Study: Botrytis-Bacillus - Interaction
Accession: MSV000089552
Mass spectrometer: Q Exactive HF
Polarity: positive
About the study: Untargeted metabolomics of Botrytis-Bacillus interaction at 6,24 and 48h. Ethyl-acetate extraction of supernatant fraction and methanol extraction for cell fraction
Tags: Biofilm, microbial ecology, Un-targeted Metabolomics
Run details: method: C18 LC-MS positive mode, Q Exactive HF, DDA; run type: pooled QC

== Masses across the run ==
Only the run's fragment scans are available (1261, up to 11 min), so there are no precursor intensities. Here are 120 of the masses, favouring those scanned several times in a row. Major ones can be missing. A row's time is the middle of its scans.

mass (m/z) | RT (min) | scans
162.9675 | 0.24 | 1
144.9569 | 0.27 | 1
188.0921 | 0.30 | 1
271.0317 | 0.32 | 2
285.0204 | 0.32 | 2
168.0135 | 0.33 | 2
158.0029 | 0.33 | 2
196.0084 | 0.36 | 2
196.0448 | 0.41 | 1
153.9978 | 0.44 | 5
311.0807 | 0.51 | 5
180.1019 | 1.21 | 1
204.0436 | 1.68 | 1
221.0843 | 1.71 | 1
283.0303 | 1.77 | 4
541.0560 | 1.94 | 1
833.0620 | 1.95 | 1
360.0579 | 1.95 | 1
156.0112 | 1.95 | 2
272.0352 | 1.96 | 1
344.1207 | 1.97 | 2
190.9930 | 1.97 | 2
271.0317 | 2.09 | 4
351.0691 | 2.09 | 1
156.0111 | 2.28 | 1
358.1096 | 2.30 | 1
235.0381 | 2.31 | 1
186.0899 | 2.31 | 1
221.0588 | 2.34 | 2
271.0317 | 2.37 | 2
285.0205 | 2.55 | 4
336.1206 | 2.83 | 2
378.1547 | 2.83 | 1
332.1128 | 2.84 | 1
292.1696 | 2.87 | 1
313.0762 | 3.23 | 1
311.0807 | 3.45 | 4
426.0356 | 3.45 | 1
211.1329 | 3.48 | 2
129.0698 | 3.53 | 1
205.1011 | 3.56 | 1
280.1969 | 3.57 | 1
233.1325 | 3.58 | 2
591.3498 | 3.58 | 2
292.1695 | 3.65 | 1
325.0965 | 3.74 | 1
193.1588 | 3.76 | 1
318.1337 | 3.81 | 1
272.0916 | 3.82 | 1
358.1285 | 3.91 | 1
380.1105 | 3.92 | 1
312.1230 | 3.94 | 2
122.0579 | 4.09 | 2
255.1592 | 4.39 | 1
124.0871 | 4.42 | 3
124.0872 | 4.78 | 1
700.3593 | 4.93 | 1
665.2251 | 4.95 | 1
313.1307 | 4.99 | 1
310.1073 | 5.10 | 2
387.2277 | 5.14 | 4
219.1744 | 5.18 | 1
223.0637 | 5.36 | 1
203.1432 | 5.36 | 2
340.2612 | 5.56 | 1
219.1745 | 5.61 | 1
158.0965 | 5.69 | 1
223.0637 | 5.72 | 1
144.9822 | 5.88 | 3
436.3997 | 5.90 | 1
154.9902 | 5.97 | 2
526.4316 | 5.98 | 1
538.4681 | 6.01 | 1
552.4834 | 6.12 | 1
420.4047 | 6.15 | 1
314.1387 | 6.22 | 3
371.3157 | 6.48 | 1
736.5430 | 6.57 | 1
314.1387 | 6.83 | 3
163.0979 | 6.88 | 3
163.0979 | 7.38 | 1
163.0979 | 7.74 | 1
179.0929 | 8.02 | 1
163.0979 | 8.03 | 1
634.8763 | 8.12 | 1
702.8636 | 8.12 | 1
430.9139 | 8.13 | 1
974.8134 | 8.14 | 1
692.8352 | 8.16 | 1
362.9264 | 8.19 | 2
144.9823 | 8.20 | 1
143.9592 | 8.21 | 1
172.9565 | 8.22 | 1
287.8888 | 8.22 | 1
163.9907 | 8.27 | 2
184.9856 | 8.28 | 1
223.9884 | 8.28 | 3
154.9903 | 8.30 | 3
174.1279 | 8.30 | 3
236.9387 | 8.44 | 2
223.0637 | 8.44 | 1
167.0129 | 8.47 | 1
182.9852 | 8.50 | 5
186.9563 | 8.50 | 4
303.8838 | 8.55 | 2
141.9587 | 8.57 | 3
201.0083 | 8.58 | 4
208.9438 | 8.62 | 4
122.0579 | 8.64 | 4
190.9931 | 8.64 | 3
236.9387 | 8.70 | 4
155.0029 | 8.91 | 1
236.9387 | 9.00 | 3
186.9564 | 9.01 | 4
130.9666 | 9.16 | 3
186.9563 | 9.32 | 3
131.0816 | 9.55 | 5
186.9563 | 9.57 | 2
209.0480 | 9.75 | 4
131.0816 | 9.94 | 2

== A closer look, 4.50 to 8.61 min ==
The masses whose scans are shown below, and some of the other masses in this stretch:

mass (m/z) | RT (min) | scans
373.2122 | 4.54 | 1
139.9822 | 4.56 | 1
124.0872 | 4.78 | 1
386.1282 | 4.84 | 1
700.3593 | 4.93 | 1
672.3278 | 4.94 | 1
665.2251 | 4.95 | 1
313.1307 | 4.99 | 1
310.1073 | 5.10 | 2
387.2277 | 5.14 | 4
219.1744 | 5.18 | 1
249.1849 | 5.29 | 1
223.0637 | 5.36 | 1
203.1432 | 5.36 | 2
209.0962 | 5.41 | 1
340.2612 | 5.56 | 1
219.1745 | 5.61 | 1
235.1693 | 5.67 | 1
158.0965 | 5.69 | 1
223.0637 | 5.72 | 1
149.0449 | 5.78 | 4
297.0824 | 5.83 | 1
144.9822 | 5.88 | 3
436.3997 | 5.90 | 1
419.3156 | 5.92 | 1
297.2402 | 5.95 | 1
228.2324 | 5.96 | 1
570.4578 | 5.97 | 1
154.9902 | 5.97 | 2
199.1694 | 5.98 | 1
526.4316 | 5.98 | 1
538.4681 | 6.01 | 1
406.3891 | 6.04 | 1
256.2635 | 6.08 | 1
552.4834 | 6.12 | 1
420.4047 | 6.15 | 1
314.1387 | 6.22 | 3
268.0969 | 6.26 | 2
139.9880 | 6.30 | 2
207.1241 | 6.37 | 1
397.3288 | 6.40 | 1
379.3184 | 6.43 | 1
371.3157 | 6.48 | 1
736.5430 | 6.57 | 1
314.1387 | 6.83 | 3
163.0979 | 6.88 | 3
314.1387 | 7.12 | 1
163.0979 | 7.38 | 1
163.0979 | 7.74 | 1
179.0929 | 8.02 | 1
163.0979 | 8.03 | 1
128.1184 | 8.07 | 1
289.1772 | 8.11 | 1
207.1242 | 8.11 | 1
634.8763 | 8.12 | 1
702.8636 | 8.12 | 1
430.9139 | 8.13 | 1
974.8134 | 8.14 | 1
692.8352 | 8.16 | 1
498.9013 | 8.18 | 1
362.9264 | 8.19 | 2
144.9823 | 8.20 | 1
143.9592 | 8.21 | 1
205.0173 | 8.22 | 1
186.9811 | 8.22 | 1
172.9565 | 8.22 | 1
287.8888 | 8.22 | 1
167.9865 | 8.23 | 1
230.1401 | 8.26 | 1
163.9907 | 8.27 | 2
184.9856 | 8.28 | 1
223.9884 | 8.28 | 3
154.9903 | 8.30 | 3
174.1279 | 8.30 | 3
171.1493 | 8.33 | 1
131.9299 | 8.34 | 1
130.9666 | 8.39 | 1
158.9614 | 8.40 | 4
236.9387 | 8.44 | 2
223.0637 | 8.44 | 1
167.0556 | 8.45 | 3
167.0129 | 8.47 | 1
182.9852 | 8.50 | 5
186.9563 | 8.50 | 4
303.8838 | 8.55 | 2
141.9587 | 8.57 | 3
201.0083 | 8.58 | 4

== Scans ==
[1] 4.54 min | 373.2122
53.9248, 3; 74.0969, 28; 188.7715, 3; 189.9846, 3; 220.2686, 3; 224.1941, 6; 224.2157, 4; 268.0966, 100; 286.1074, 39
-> Fragments with one fitting formula: 74.0969 C4H12N+. Candidate ion formulas, none certain: C21H29N2O4+ 0.23. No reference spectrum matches.

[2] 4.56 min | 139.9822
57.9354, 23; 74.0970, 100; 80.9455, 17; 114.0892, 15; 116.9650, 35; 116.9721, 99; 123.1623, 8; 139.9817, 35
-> Reads as inorganic or metal-containing ion.

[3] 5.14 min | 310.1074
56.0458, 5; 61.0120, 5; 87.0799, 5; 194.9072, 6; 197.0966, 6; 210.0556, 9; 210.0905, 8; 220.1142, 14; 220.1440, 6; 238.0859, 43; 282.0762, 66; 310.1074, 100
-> Best ion formula, uncertain: C18H16NO4+.
Peak formulas, by exact mass:
- 197.0966 C14H13O+ (C4H3NO3 lost)
- 210.0556 C13H8NO2+ (C5H8O2 lost)
- 238.0859 C15H12NO2+ (C3H4O2 lost)
- 282.0762 C16H12NO4+ (C2H4 lost)
- 310.1074 C18H16NO4+ precursor

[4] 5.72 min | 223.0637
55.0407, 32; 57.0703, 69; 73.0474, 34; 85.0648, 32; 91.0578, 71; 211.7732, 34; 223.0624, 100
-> Reads as metal adduct ion. A better scan would help confirm this.

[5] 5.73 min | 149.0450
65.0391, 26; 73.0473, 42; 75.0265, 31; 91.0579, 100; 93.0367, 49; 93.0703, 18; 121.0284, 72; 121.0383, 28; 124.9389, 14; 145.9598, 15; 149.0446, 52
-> No confident formula. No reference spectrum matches.

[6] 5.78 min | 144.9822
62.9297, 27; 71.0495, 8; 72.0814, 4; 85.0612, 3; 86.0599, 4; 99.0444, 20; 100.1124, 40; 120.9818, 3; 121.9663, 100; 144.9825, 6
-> Reads as inorganic or metal-containing ion.

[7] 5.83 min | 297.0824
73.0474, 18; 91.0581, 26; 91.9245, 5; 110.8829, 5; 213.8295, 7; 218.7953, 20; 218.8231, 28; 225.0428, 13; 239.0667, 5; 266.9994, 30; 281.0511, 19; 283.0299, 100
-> Likely iron adduct ion: FeC10H25O4S+.

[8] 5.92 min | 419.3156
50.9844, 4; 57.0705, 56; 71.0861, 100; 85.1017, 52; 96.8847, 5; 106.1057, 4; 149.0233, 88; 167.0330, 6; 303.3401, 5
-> Ion C26H43O4+, likely [M+H]+ of C26H42O4; structure open. Class: Benzene and substituted derivatives.
Peak formulas, by exact mass:
- 57.0705 C4H9+
- 71.0861 C5H11+
- 85.1017 C6H13+
- 149.0233 C8H5O3+

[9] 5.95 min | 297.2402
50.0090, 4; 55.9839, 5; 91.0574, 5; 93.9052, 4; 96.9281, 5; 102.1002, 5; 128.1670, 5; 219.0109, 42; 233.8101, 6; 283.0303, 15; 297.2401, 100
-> Reads as siloxane background ion. A better scan would help confirm this.

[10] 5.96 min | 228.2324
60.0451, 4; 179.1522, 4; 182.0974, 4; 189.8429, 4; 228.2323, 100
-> Best ion formula, uncertain: C14H30NO+.

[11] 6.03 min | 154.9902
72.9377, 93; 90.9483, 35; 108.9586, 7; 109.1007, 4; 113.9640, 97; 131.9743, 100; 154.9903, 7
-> Reads as inorganic or metal-containing ion.

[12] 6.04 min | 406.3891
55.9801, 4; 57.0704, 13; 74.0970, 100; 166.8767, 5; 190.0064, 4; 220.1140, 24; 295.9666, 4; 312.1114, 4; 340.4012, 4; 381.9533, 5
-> Best ion formula, uncertain: C23H52NO4+.
Peak formulas, by exact mass:
- 57.0704 C4H9+
- 74.0970 C4H12N+

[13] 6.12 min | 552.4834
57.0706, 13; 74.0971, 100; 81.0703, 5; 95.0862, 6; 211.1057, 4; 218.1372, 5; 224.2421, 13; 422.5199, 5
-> Best ion formula, uncertain: C30H66NO7+. The call may need more than this one scan.
Peak formulas, by exact mass:
- 57.0706 C4H9+
- 81.0703 C6H9+
- 95.0862 C7H11+

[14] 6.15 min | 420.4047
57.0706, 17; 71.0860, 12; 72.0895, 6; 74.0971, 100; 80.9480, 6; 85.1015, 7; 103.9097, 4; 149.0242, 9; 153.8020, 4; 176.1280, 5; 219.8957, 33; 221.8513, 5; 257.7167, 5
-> Fragments with one fitting formula: 85.1015 C6H13+, 74.0971 C4H12N+, 71.0860 C5H11+. No confident formula. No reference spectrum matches.

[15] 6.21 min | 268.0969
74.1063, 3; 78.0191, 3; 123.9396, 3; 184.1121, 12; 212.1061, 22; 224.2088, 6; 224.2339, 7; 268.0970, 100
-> Best ion formula, uncertain: C16H14NO3+. Possibly formed in the source.

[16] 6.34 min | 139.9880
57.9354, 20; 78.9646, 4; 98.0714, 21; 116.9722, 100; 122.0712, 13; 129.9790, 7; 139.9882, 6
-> Reads as inorganic or metal-containing ion.

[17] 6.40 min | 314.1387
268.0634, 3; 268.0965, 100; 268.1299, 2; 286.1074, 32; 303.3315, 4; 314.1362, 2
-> Tentatively Coumarin 314, CCOC(=O)c1cc2cc3c4c(c2oc1=O)CCCN4CCC3 (C18H19NO4, [M+H]+). Class: Coumarins and derivatives.
Ranked candidates for C18H19NO4 [M+H]+:
- 65% Coumarin 314, CCOC(=O)c1cc2cc3c4c(c2oc1=O)CCCN4CCC3
- 35% something else
Peak formulas, by exact mass:
- 268.0965 C16H14NO3+ (C2H6O lost)
- 286.1074 C16H16NO4+ (C2H4 lost)
- 314.1362 C18H20NO4+ precursor

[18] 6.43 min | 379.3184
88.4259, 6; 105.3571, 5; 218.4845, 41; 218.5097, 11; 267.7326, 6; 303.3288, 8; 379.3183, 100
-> Best ion formula, uncertain: C22H44NaO3+. A better scan would help confirm this.

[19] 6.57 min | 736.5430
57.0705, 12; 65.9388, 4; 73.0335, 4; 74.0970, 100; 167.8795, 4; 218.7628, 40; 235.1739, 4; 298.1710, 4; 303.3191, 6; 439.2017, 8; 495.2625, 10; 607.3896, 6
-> Best ion formula, uncertain: C51H71NNaO+. A better scan would help confirm this.
Peak formulas, by exact mass:
- 57.0705 C4H9+
- 74.0970 C4H12N+

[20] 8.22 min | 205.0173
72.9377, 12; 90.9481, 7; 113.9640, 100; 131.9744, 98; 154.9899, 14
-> Reads as inorganic or metal-containing ion.

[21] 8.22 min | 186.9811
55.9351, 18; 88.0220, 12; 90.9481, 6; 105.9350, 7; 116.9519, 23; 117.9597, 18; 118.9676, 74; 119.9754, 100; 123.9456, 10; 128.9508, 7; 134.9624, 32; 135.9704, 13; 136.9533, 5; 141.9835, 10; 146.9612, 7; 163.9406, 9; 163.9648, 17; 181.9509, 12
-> Reads as inorganic or metal-containing ion.

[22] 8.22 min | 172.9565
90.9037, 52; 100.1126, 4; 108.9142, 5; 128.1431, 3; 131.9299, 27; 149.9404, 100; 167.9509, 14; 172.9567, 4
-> Reads as inorganic or metal-containing ion.

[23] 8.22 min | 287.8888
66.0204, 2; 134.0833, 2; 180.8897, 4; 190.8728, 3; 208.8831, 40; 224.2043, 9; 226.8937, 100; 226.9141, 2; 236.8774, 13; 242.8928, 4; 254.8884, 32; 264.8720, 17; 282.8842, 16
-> Reads as inorganic or metal-containing ion.

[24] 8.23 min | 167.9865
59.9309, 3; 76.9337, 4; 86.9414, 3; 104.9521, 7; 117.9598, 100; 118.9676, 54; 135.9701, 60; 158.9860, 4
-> Reads as inorganic or metal-containing ion.

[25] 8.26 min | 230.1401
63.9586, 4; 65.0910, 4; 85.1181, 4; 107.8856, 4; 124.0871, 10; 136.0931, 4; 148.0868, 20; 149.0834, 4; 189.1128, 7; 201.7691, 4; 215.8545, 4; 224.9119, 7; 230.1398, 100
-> Composition C12H16N5+; not identified further. A better scan would help confirm this.

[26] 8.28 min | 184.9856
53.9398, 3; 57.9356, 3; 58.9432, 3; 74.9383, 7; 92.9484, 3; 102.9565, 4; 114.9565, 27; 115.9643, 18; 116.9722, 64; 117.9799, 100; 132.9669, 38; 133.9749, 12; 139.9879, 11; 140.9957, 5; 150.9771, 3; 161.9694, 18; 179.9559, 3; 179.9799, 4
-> Reads as inorganic or metal-containing ion.

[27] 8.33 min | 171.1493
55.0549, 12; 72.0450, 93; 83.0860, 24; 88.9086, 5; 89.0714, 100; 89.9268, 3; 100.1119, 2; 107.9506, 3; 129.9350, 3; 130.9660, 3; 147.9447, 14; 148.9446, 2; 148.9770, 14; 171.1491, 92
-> Ion C9H19N2O+, likely [M+H]+ of C9H18N2O; structure open.
Ranked candidates for C9H18N2O [M+H]+:
- 28% 3-Cyclohexyl-1,1-dimethylurea, CN(C)C(=O)NC1CCCCC1
- 72% something else
Peak formulas, by exact mass:
- 55.0549 C4H7+ (C5H12N2O lost)
- 72.0450 C3H6NO+ (C6H13N lost)
- 83.0860 C6H11+ (C3H8N2O lost)
- 89.0714 C3H9N2O+ (C6H10 lost)
- 171.1491 C9H19N2O+ precursor

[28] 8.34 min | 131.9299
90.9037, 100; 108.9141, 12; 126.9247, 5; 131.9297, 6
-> Reads as inorganic or metal-containing ion.

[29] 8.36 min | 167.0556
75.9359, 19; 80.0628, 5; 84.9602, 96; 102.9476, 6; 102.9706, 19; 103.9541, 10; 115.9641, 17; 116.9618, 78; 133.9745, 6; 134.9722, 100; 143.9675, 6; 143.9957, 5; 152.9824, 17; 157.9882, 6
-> Reads as inorganic or metal-containing ion. A better scan would help confirm this.

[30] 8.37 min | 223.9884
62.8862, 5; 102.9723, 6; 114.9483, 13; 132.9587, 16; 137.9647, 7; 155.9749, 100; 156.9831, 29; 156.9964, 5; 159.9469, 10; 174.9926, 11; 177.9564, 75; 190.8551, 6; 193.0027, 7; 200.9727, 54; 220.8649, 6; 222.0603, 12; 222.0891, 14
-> Reads as inorganic or metal-containing ion.

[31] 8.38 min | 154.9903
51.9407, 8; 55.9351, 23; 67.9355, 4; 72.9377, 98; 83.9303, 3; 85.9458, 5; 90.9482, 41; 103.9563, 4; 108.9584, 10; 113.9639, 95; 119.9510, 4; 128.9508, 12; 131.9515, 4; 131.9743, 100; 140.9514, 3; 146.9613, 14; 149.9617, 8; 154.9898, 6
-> Reads as inorganic or metal-containing ion.

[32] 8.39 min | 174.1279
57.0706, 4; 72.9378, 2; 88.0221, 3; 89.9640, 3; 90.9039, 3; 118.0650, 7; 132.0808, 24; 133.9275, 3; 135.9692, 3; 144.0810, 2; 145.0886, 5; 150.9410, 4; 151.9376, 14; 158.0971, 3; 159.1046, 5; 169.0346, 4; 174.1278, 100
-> Likely 2,2,4-Trimethyl-1,2-dihydroquinoline, CC1=CC(C)(C)Nc2ccccc21 (C12H15N, [M+H]+).
Ranked candidates for C12H15N [M+H]+:
- 80% 2,2,4-Trimethyl-1,2-dihydroquinoline, CC1=CC(C)(C)Nc2ccccc21
- 20% something else
Peak formulas, by exact mass:
- 57.0706 C4H9+ (C8H7N lost)
- 118.0650 C8H8N+ (C4H8 lost)
- 132.0808 C9H10N+ (C3H6 lost)
- 144.0810 C10H10N+ (C2H6 lost)
- 145.0886 C10H11N+•
- 158.0971 C11H12N+ (CH4 lost)
- 159.1046 C11H13N+•
- 174.1278 C12H16N+ precursor

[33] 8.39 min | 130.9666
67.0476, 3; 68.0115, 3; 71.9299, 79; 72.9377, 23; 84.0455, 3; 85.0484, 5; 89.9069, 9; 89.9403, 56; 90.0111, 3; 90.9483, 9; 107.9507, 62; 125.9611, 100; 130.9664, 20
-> Reads as inorganic or metal-containing ion.

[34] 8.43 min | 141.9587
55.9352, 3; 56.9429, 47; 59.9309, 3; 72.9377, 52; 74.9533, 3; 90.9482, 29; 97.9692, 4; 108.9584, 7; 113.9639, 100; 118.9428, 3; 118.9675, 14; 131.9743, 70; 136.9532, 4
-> Reads as inorganic or metal-containing ion.

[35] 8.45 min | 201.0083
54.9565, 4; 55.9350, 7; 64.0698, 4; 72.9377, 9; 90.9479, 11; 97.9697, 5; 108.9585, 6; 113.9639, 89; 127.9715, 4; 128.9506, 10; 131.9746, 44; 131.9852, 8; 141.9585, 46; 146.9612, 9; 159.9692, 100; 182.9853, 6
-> Reads as inorganic or metal-containing ion.

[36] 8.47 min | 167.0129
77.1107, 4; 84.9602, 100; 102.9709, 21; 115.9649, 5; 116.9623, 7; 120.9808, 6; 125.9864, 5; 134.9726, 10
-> Reads as inorganic or metal-containing ion.

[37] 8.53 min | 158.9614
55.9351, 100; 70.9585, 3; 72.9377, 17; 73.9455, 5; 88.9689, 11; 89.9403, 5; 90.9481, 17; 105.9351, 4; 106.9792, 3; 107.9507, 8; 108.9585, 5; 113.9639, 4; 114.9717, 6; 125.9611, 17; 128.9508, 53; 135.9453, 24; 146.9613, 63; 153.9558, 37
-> Reads as salt cluster ion.

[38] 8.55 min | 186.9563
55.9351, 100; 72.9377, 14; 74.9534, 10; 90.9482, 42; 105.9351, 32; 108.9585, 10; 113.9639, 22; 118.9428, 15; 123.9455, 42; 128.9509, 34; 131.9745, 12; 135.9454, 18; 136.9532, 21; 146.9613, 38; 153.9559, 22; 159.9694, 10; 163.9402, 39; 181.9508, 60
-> Reads as inorganic or metal-containing ion.

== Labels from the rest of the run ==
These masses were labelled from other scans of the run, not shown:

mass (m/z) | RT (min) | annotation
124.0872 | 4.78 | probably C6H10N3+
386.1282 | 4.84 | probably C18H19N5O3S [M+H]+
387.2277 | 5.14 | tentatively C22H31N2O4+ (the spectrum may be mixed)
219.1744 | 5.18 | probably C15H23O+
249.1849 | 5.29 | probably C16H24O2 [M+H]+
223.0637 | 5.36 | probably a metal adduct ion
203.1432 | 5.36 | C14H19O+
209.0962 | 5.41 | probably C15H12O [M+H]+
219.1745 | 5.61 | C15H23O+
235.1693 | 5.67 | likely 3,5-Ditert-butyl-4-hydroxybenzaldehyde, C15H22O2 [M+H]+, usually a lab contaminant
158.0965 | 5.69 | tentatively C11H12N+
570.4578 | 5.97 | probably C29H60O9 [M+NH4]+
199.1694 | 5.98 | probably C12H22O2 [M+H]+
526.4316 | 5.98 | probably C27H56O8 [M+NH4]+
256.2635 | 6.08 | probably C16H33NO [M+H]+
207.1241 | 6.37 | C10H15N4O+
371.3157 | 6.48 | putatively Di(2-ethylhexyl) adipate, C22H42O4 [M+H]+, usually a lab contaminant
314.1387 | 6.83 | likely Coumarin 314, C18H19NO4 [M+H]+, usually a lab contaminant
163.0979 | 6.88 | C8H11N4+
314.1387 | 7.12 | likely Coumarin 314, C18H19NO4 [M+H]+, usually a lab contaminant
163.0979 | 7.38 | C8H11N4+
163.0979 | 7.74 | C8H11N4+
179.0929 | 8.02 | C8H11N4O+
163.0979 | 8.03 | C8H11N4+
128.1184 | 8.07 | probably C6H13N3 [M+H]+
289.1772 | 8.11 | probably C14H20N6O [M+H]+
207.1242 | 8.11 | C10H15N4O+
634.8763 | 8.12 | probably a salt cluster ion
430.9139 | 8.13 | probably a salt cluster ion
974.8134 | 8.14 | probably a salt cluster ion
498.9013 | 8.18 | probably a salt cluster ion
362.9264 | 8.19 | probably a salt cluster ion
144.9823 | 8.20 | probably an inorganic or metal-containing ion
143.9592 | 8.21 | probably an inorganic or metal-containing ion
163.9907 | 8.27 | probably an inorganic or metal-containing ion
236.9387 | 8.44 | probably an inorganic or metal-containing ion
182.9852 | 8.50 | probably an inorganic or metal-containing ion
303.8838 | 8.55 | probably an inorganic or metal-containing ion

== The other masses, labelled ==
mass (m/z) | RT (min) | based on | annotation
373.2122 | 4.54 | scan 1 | unassigned
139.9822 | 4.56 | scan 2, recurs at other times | probably an inorganic or metal-containing ion (perhaps background, or a peak's tail)
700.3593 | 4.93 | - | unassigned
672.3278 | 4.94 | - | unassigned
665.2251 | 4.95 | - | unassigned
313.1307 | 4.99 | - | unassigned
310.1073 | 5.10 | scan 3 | tentatively C18H16NO4+
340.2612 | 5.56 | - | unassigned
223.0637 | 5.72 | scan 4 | probably a metal adduct ion
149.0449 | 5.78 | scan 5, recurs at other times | unassigned (perhaps background, or a peak's tail)
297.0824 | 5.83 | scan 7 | probably an iron adduct ion
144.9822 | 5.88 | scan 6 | probably an inorganic or metal-containing ion
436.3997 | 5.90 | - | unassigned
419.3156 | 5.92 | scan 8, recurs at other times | probably C26H42O4 [M+H]+ (perhaps background, or a peak's tail)
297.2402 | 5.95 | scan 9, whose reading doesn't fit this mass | unassigned
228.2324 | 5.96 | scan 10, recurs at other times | tentatively C14H30NO+ (perhaps background, or a peak's tail)
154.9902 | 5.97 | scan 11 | probably an inorganic or metal-containing ion
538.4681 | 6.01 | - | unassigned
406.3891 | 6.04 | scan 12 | tentatively C23H52NO4+
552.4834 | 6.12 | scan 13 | tentatively C30H66NO7+
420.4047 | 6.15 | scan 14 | unassigned
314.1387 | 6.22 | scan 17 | tentatively Coumarin 314, C18H19NO4 [M+H]+, usually a lab contaminant
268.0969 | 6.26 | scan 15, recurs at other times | tentatively C16H14NO3+ (perhaps background, or a peak's tail)
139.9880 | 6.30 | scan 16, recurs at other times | probably an inorganic or metal-containing ion (perhaps background, or a peak's tail)
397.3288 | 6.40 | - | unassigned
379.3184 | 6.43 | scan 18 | tentatively C22H44NaO3+
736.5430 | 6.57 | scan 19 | tentatively C51H71NNaO+
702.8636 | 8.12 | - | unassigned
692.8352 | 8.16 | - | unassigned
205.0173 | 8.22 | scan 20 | probably an inorganic or metal-containing ion
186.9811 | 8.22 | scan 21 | probably an inorganic or metal-containing ion
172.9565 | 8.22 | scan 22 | probably an inorganic or metal-containing ion
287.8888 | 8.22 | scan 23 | probably an inorganic or metal-containing ion
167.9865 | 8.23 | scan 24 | probably an inorganic or metal-containing ion
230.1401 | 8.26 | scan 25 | probably C12H16N5+
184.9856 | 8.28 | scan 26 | probably an inorganic or metal-containing ion
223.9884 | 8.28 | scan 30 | probably an inorganic or metal-containing ion
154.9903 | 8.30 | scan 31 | probably an inorganic or metal-containing ion
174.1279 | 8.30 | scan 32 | likely 2,2,4-Trimethyl-1,2-dihydroquinoline, C12H15N [M+H]+, usually a lab contaminant
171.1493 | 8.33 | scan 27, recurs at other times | probably C9H18N2O [M+H]+ (perhaps background, or a peak's tail)
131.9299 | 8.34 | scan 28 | probably an inorganic or metal-containing ion
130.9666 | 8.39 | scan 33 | probably an inorganic or metal-containing ion
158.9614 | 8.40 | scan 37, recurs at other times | probably a salt cluster ion (perhaps background, or a peak's tail)
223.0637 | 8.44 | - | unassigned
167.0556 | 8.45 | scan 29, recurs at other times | probably an inorganic or metal-containing ion (perhaps background, or a peak's tail)
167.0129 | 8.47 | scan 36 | probably an inorganic or metal-containing ion
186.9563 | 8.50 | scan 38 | probably an inorganic or metal-containing ion
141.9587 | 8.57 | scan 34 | probably an inorganic or metal-containing ion
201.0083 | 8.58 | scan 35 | probably an inorganic or metal-containing ion